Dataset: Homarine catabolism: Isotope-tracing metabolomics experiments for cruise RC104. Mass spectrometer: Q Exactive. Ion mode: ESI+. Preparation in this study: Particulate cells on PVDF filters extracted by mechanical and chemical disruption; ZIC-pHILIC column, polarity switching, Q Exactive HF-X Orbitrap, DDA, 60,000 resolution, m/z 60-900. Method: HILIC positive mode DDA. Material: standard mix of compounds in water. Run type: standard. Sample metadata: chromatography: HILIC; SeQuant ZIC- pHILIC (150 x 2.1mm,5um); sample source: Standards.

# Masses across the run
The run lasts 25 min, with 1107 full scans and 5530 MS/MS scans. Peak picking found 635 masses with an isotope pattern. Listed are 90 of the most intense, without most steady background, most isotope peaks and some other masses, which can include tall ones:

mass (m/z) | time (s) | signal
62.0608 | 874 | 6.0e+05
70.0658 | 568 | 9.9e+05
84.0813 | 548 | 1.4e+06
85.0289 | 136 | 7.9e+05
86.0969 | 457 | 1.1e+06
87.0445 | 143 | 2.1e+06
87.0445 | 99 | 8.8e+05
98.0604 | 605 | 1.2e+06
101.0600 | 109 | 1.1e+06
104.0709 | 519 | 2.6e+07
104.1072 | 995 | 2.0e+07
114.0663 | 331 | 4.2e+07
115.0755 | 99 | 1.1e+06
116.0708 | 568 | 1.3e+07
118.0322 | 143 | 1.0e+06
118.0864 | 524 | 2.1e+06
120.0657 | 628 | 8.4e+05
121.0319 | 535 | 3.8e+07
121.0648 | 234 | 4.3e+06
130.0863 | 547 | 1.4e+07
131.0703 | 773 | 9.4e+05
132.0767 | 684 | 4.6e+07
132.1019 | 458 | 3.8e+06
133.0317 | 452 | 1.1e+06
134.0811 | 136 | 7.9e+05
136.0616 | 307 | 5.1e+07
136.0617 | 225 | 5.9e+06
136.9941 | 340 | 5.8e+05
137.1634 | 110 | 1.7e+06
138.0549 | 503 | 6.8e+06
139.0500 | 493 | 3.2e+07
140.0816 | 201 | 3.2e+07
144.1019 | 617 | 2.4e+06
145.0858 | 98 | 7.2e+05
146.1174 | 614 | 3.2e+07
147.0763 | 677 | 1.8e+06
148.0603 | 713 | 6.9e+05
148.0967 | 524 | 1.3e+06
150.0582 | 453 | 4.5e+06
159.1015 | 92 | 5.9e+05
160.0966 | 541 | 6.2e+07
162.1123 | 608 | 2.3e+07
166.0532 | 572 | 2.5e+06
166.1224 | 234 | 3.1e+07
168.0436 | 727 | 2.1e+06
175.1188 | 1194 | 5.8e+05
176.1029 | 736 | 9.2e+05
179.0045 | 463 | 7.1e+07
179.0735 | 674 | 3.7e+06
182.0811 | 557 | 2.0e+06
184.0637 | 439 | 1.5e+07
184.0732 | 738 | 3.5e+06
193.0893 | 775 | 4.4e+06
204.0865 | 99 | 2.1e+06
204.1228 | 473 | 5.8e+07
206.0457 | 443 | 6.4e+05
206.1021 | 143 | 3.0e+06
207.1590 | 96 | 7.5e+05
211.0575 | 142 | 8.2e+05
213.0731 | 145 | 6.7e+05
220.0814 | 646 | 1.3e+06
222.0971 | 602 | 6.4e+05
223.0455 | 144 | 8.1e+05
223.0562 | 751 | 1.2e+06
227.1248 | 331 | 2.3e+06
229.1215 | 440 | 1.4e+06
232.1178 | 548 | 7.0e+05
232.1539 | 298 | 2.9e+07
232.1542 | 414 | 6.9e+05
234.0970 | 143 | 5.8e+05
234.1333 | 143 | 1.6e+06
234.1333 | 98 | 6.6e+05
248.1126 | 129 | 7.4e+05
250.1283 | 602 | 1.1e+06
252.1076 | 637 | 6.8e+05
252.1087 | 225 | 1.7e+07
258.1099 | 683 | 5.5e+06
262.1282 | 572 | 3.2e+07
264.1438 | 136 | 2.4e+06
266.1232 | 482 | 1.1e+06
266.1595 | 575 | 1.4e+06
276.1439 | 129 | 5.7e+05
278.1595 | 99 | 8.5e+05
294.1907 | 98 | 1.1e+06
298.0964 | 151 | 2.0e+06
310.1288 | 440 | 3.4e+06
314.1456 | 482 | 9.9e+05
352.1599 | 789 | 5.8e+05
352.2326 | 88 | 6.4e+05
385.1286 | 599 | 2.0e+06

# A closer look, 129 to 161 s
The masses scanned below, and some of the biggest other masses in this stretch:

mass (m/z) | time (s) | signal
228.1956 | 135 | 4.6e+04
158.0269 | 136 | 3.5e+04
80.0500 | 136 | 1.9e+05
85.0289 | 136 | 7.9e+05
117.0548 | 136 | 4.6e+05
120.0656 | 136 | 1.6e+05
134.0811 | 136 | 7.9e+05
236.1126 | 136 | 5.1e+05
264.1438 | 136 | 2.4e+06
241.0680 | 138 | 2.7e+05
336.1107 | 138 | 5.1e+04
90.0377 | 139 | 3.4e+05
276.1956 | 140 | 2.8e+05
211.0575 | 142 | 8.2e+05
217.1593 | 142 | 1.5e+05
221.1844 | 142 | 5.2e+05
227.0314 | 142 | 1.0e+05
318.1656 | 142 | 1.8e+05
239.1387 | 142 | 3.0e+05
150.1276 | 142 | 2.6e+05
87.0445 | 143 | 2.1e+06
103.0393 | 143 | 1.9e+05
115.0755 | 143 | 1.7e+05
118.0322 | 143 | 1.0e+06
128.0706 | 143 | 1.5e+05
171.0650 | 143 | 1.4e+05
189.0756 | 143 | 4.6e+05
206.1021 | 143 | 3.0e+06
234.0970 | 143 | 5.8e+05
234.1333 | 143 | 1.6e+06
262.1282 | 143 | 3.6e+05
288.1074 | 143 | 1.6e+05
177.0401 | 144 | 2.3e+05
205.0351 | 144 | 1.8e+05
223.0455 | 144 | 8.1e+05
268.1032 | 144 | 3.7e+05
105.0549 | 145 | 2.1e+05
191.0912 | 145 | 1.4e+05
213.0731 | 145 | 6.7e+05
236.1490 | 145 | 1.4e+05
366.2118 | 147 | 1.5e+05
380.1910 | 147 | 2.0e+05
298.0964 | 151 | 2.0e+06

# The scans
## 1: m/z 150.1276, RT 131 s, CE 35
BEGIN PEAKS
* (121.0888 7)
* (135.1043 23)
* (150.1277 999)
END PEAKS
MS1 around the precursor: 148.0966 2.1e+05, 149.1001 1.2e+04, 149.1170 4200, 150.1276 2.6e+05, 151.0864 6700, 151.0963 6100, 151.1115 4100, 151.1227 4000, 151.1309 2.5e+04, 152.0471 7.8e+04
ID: The ion is C10H16N+. Estimated probability 1.00.
Peak assignments:
- 150.1277 = C10H16N+ precursor
- 135.1043 = C9H13N+•
- 121.0888 = C8H11N+•

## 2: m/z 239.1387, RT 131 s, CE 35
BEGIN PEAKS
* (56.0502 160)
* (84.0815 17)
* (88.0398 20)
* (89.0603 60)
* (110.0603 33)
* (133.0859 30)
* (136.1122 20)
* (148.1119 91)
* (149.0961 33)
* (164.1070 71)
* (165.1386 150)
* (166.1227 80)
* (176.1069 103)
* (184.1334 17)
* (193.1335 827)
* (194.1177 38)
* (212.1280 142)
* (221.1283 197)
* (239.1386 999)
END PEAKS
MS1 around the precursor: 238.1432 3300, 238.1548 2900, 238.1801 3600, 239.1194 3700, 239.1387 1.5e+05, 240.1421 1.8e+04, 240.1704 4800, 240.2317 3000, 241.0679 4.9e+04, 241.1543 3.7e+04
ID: The ion is C12H19N2O3+. Estimated probability 0.98. Likely class: Carboxylic acids and derivatives.
Possible structures for C12H18N2O3 [M+H]+ (probability):
- 4% O=C(O)C1C2CNCC(C2)C2CCCC(=O)N21
- 4% 2-amino-6-(2-formyl-5-methylpyrrol-1-yl)hexanoic acid, Cc1ccc(C=O)n1CCCCC(N)C(=O)O (in silico)
- 3% O=C(O)C1CC2(CN1)CC1(CCCC1)NC2=O
- 89% not listed
Peak assignments:
- 239.1386 = C12H19N2O3+ precursor
- 221.1283 = C12H17N2O2+ (loss of H2O)
- 212.1280 = C11H18NO3+ (loss of HCN)
- 194.1177 = C11H16NO2+ (loss of CH3NO)
- 193.1335 = C11H17N2O+ (loss of CH2O2)
- 176.1069 = C11H14NO+ (loss of CH5NO2)
- 166.1227 = C10H16NO+ (loss of C2H3NO2)
- 165.1386 = C10H17N2+ (loss of C2H2O3)
- 164.1070 = C10H14NO+ (loss of C2H5NO2)
- 149.0961 = C10H13O+ (loss of C2H6N2O2)
- 148.1119 = C10H14N+ (loss of C2H5NO3)
- 110.0603 = C6H8NO+
- 56.0502 = C3H6N+

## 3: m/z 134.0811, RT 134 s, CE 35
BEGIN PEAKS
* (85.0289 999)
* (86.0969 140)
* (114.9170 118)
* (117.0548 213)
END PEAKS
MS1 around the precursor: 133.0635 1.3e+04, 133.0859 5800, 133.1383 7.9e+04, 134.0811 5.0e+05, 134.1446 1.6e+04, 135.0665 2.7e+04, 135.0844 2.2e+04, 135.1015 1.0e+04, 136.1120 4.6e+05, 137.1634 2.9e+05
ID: The ion is C5H12NO3+. Estimated probability 1.00.
Peak assignments:
- 117.0548 = C5H9O3+ (loss of NH3)
- 85.0289 = C4H5O2+

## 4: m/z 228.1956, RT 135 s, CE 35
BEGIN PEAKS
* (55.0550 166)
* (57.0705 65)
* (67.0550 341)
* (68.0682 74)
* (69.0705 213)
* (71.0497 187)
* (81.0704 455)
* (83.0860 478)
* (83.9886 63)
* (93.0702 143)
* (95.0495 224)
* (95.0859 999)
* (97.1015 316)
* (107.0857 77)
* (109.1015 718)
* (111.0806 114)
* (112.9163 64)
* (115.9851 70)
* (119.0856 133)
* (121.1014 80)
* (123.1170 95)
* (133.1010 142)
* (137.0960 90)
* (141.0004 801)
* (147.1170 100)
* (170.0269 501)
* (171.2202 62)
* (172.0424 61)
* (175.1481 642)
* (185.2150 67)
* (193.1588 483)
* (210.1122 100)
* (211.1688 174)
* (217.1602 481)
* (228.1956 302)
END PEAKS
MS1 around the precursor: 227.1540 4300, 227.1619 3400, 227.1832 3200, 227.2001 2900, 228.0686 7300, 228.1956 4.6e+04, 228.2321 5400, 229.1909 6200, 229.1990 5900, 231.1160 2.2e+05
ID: The ion is C13H26NO2+. Estimated probability 1.00.
Peak assignments:
- 228.1956 = C13H26NO2+ precursor
- 193.1588 = C13H21O+ (loss of H2O + NH3)
- 175.1481 = C13H19+ (loss of 2 H2O + NH3)
- 147.1170 = C11H15+
- 133.1010 = C10H13+
- 123.1170 = C9H15+
- 121.1014 = C9H13+
- 119.0856 = C9H11+
- 111.0806 = C7H11O+
- 109.1015 = C8H13+
- 107.0857 = C8H11+
- 97.1015 = C7H13+
- 95.0859 = C7H11+
- 95.0495 = C6H7O+
- 93.0702 = C7H9+
- 83.0860 = C6H11+
- 81.0704 = C6H9+
- 71.0497 = C4H7O+
- 69.0705 = C5H9+
- 67.0550 = C5H7+
- 57.0705 = C4H9+
- 55.0550 = C4H7+

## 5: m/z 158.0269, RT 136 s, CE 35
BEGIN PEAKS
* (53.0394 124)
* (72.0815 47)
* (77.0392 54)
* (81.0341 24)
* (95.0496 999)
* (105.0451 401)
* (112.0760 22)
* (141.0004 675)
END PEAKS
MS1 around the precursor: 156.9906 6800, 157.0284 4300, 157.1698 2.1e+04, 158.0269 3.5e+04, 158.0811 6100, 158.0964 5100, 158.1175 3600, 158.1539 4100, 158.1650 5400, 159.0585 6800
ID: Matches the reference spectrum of Benzenesulfonamide. Formula C6H7NO2S, ion [M+H]+, structure N=S(=O)(O)c1ccccc1.
Peak assignments:
- 141.0004 = C6H5O2S+ (loss of NH3)
- 95.0496 = C6H7O+ (loss of HNOS)
- 81.0341 = C5H5O+ (loss of CH3NOS)
- 77.0392 = C6H5+ phenyl
- 53.0394 = C4H5+

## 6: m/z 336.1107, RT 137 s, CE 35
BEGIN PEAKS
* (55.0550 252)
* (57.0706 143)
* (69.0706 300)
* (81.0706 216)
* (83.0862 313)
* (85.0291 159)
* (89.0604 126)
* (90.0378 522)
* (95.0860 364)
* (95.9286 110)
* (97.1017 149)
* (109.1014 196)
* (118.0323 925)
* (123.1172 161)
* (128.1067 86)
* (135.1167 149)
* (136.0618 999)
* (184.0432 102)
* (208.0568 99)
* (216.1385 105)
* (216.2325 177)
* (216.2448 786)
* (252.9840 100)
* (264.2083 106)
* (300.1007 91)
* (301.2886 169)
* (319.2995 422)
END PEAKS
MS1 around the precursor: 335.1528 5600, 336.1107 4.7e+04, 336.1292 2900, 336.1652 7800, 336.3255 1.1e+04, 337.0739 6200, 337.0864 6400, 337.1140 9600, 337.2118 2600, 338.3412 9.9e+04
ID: Fragments with one fitting formula: 136.0618 C5H6N5+, 123.1172 C9H15+, 109.1014 C8H13+, 97.1017 C7H13+, 95.0860 C7H11+, 89.0604 C4H9O2+, 85.0291 C4H5O2+, 83.0862 C6H11+, 81.0706 C6H9+, 69.0706 C5H9+. Commonly read as 136.0618 (protonated adenine), though other structures fit.

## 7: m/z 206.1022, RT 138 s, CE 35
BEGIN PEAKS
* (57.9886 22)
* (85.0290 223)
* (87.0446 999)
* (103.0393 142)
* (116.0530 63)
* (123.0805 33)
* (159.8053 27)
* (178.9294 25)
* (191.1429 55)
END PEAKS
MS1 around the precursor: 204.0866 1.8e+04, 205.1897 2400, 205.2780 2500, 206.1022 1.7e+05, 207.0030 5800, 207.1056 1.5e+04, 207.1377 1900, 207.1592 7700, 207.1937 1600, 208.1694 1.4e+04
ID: The ion is C8H16NO5+. Estimated probability 0.99.
Peak assignments:
- 103.0393 = C4H7O3+
- 87.0446 = C4H7O2+
- 85.0290 = C4H5O2+

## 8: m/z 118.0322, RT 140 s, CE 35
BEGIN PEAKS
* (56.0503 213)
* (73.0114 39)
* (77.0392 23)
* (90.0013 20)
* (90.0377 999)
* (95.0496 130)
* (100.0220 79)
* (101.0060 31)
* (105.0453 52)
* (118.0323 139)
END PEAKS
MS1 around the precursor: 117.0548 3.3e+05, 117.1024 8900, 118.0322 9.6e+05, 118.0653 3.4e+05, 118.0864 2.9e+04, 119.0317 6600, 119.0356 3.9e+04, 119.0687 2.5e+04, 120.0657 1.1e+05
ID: The ion is C4H8NOS+. Estimated probability 1.00. Likely class: Carboxylic acids and derivatives.
Peak assignments:
- 118.0323 = C4H8NOS+ precursor
- 100.0220 = C4H6NS+ (loss of H2O)
- 90.0377 = C3H8NS+ (loss of CO)
- 56.0503 = C3H6N+ (loss of CH2OS)

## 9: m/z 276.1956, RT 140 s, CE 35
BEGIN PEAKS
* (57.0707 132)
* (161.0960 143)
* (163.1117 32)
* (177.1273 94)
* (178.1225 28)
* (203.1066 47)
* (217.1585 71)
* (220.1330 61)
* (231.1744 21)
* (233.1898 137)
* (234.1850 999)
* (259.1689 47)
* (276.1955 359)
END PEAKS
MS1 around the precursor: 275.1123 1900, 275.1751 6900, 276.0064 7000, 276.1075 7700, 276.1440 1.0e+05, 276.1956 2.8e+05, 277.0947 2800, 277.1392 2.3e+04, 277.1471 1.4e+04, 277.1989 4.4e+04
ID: The ion is C17H26NO2+. Estimated probability 0.93.
Possible structures for C17H25NO2 [M+H]+ (probability):
- 10% CC(C)(C)c1cc(C2CC(=O)N2)cc(C(C)(C)C)c1O (in silico)
- 3% 3-(3,5-ditert-butyl-2-hydroxyphenyl)prop-2-enamide, CC(C)(C)c1cc(C=CC(N)=O)c(O)c(C(C)(C)C)c1
- 87% not listed
Peak assignments:
- 276.1955 = C17H26NO2+ precursor
- 234.1850 = C15H24NO+ (loss of C2H2O)
- 233.1898 = C16H25O+ (loss of HNCO)
- 220.1330 = C13H18NO2+ (loss of C4H8)
- 217.1585 = C15H21O+ (loss of C2H5NO)
- 203.1066 = C13H15O2+ (loss of C4H11N)
- 177.1273 = C12H17O+ (loss of C5H9NO)
- 161.0960 = C11H13O+
- 57.0707 = C4H9+

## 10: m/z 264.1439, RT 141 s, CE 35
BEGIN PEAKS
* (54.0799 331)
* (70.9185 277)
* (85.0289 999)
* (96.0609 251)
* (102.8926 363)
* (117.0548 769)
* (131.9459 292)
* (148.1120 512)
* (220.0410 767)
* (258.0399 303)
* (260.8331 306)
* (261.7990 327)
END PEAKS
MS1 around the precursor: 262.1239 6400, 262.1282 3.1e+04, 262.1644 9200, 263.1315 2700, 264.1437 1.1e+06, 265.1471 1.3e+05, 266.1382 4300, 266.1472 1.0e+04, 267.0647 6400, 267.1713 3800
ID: Ion formula probably C11H22NO6+. Much of the strong signal is not assigned to this ion.

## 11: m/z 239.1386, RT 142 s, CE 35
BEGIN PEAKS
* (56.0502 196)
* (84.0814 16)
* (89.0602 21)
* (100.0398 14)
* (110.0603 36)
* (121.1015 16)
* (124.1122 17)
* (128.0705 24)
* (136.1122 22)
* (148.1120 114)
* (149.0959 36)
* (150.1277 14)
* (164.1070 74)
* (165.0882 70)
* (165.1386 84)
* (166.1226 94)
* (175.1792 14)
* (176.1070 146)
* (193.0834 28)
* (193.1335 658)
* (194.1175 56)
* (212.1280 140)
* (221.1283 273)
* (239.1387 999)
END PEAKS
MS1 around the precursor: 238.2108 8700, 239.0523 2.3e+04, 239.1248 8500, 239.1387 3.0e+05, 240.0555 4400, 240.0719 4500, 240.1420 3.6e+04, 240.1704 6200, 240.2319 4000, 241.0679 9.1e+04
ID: The ion is C12H19N2O3+. Estimated probability 0.98. Likely class: Carboxylic acids and derivatives.
Possible structures for C12H18N2O3 [M+H]+ (probability):
- 4% O=C(O)C1C2CNCC(C2)C2CCCC(=O)N21
- 4% 2-amino-6-(2-formyl-5-methylpyrrol-1-yl)hexanoic acid, Cc1ccc(C=O)n1CCCCC(N)C(=O)O (in silico)
- 3% O=C(O)C1CC2(CN1)CC1(CCCC1)NC2=O
- 89% not listed
Peak assignments:
- 239.1387 = C12H19N2O3+ precursor
- 221.1283 = C12H17N2O2+ (loss of H2O)
- 212.1280 = C11H18NO3+ (loss of HCN)
- 194.1175 = C11H16NO2+ (loss of CH3NO)
- 193.1335 = C11H17N2O+ (loss of CH2O2)
- 176.1070 = C11H14NO+ (loss of CH5NO2)
- 166.1226 = C10H16NO+ (loss of C2H3NO2)
- 165.1386 = C10H17N2+ (loss of C2H2O3)
- 164.1070 = C10H14NO+ (loss of C2H5NO2)
- 149.0959 = C10H13O+ (loss of C2H6N2O2)
- 148.1120 = C10H14N+ (loss of C2H5NO3)
- 110.0603 = C6H8NO+
- 56.0502 = C3H6N+

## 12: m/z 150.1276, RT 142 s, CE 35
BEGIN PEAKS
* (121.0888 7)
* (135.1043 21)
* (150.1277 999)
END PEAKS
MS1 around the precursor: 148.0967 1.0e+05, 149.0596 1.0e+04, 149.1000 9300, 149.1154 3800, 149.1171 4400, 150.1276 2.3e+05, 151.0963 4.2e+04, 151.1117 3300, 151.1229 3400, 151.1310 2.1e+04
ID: The ion is C10H16N+. Estimated probability 1.00.
Peak assignments:
- 150.1277 = C10H16N+ precursor
- 135.1043 = C9H13N+•
- 121.0888 = C8H11N+•

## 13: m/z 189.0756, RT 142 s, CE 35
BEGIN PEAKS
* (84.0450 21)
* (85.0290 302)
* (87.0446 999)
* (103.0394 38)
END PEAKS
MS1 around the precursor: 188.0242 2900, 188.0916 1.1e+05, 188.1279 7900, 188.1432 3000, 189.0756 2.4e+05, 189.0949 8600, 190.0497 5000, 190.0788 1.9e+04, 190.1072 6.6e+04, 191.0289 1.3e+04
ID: Appears at about the same time as scan 7, and together they fit one molecule, C8H12O5, as [M+NH4]+ there and [M+H]+ here. That would make the ion C8H13O5+.
Possible structures for C8H12O5 [M+H]+ (probability):
- 7% 4-(3-oxobutanoyloxy)butanoic acid, CC(=O)CC(=O)OCCCC(=O)O (in silico)
- 4% 2-acetyloxyethyl 3-oxobutanoate, CC(=O)CC(=O)OCCOC(C)=O
- 89% not listed
Peak assignments:
- 87.0446 = C4H7O2+
- 85.0290 = C4H5O2+

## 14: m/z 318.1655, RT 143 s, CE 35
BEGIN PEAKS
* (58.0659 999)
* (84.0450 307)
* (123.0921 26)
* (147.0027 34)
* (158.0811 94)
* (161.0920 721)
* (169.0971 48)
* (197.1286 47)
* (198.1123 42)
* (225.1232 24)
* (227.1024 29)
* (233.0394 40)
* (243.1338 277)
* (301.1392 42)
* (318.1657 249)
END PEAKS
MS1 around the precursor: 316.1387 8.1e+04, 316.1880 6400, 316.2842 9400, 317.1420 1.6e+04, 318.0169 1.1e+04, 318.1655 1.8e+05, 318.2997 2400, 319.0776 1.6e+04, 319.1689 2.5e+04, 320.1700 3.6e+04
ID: Ion C13H24N3O6+, likely [M+H]+ of C13H23N3O6; structure open. Estimated probability 0.99. Likely class: Carboxylic acids and derivatives.
Possible structures for C13H23N3O6 [M+H]+ (probability):
- 17% CCOC(=O)C(N)CCC(=O)NC(CC)C(=O)NCC(=O)O (in silico)
- 7% CCOC(=O)C(N)CCC(=O)N(CC(=O)O)C(=O)C(N)CC (in silico)
- 76% not listed
Peak assignments:
- 318.1657 = C13H24N3O6+ precursor
- 243.1338 = C11H19N2O4+ (loss of C2H5NO2)
- 198.1123 = C10H16NO3+
- 197.1286 = C10H17N2O2+
- 169.0971 = C8H13N2O2+
- 161.0920 = C6H13N2O3+
- 158.0811 = C7H12NO3+
- 84.0450 = C4H6NO+
- 58.0659 = C3H8N+

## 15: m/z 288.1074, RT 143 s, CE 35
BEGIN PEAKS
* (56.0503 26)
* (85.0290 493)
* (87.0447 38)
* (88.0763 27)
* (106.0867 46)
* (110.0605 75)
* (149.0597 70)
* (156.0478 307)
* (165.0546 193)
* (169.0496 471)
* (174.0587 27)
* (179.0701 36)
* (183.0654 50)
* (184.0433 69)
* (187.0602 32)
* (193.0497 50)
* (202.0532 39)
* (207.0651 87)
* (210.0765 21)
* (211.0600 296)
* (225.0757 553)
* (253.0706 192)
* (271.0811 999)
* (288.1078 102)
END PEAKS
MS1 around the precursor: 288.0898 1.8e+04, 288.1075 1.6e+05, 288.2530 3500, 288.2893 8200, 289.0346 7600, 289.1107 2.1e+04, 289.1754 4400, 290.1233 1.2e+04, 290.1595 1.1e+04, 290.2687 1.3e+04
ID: Ion C12H18NO7+, likely [M+NH4]+ of C12H14O7; structure open. Estimated probability 0.82.
Peak assignments:
- 288.1078 = C12H18NO7+ precursor
- 271.0811 = C12H15O7+ (loss of NH3)
- 253.0706 = C12H13O6+ (loss of H2O + NH3)
- 225.0757 = C11H13O5+ (loss of CH5NO2)
- 211.0600 = C10H11O5+ (loss of C2H7NO2)
- 207.0651 = C11H11O4+
- 193.0497 = C10H9O4+
- 183.0654 = C9H11O4+
- 169.0496 = C8H9O4+
- 165.0546 = C9H9O3+
- 149.0597 = C9H9O2+
- 85.0290 = C4H5O2+

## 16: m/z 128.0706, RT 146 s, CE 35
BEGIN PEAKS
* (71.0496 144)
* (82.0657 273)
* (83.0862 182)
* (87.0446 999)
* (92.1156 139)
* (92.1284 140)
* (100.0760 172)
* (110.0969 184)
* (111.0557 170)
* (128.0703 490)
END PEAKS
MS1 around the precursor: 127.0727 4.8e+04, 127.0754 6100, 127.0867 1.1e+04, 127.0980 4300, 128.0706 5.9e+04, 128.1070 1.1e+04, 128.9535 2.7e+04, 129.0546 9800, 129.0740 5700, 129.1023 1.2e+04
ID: Ion formula probably C6H10NO2+. Estimated probability 0.88.
Peak assignments:
- 128.0703 = C6H10NO2+ precursor
- 100.0760 = C5H10NO+ (loss of CO)
- 87.0446 = C4H7O2+ (loss of C2H3N)
- 82.0657 = C5H8N+ (loss of CH2O2)
- 71.0496 = C4H7O+ (loss of C2H3NO)

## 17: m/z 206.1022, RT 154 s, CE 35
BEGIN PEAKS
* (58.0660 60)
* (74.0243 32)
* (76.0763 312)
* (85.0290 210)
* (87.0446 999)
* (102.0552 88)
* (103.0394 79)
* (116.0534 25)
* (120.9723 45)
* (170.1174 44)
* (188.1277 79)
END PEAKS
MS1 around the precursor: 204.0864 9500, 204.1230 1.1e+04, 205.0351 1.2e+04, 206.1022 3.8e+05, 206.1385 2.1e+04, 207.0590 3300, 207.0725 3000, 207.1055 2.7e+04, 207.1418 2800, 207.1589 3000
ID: The ion is C8H16NO5+. Estimated probability 0.99.
Peak assignments:
- 103.0394 = C4H7O3+
- 102.0552 = C4H8NO2+
- 87.0446 = C4H7O2+
- 85.0290 = C4H5O2+
- 76.0763 = C3H10NO+
- 58.0660 = C3H8N+

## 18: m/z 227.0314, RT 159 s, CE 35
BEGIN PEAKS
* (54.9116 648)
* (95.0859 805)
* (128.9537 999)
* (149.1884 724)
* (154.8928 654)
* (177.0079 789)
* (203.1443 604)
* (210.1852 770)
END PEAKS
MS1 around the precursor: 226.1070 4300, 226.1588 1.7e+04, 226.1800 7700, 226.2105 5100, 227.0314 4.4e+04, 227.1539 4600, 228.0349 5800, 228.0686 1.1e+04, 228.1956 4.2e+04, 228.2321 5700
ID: This mass peaks at the same time as that of scan 7, and together they fit one molecule, C8H12O5, as [M+NH4]+ there and [M+K]+ here. That would make the ion C8H12KO5+.

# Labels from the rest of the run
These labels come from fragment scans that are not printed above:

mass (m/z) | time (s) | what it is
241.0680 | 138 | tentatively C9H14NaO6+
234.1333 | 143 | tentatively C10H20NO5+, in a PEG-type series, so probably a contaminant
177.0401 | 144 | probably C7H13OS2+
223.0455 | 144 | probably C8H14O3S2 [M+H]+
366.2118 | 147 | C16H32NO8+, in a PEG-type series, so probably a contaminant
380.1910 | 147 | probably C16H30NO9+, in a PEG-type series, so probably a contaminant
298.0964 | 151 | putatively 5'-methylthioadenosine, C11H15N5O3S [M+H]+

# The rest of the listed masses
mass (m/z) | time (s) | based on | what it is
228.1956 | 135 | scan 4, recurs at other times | C13H26NO2+ (perhaps background, or a peak's tail)
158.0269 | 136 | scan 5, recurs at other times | putatively Benzenesulfonamide, C6H7NO2S [M+H]+ (perhaps background, or a peak's tail)
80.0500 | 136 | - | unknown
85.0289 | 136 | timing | probably an in-source fragment of the molecule that gives 264.1438 (tentatively C11H22NO6+)
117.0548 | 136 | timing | probably an in-source fragment of the molecule that gives 264.1438 (tentatively C11H22NO6+)
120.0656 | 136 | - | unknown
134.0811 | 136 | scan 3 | C5H12NO3+
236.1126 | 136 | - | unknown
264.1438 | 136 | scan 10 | tentatively C11H22NO6+ (the spectrum may be mixed)
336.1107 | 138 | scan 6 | unknown
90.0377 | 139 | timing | probably an in-source fragment of the molecule that gives 118.0322 (C4H8NOS+)
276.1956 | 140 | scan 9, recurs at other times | C17H26NO2+ (perhaps background, or a peak's tail)
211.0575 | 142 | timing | probably [M+Na]+ of the molecule that gives 206.1021 (C8H12O5)
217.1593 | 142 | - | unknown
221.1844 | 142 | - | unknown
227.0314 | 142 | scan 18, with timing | probably [M+K]+ of the molecule that gives 206.1021 (C8H12O5)
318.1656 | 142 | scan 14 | probably C13H23N3O6 [M+H]+
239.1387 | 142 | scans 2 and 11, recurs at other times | C12H19N2O3+ (perhaps background, or a peak's tail)
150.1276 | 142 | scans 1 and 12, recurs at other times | C10H16N+ (perhaps background, or a peak's tail)
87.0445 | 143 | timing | probably an in-source fragment of the molecule that gives 206.1021 (C8H12O5)
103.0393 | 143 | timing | probably an in-source fragment of the molecule that gives 206.1021 (C8H12O5)
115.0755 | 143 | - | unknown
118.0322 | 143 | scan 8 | C4H8NOS+
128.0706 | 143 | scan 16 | tentatively C6H10NO2+
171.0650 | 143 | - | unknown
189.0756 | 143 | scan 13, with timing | probably [M+H]+ of the molecule that gives 206.1021 (C8H12O5)
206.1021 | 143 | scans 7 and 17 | C8H16NO5+, which with 189.0756, 211.0575, 227.0314, 87.0445 and 103.0393 fits [M+NH4]+ of C8H12O5
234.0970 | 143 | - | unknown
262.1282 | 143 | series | probably an ethoxylated polymer, in a series with steps of C2H4O
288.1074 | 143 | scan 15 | probably C12H14O7 [M+NH4]+
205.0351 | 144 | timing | probably [M+H-H2O]+ of the molecule that gives 223.0455 (C8H14O3S2)
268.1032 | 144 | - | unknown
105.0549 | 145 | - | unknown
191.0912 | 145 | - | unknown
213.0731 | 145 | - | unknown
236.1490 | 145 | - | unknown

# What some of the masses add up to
- At 143 s, 6 masses probably come from one molecule, C8H12O5: 206.1021 [M+NH4]+, 189.0756 [M+H]+, 211.0575 [M+Na]+, 227.0314 [M+K]+, 87.0445 fragment and 103.0393 fragment.
- At 144 s, 2 masses probably come from one molecule, C8H14O3S2: 223.0455 [M+H]+ and 205.0351 [M+H-H2O]+.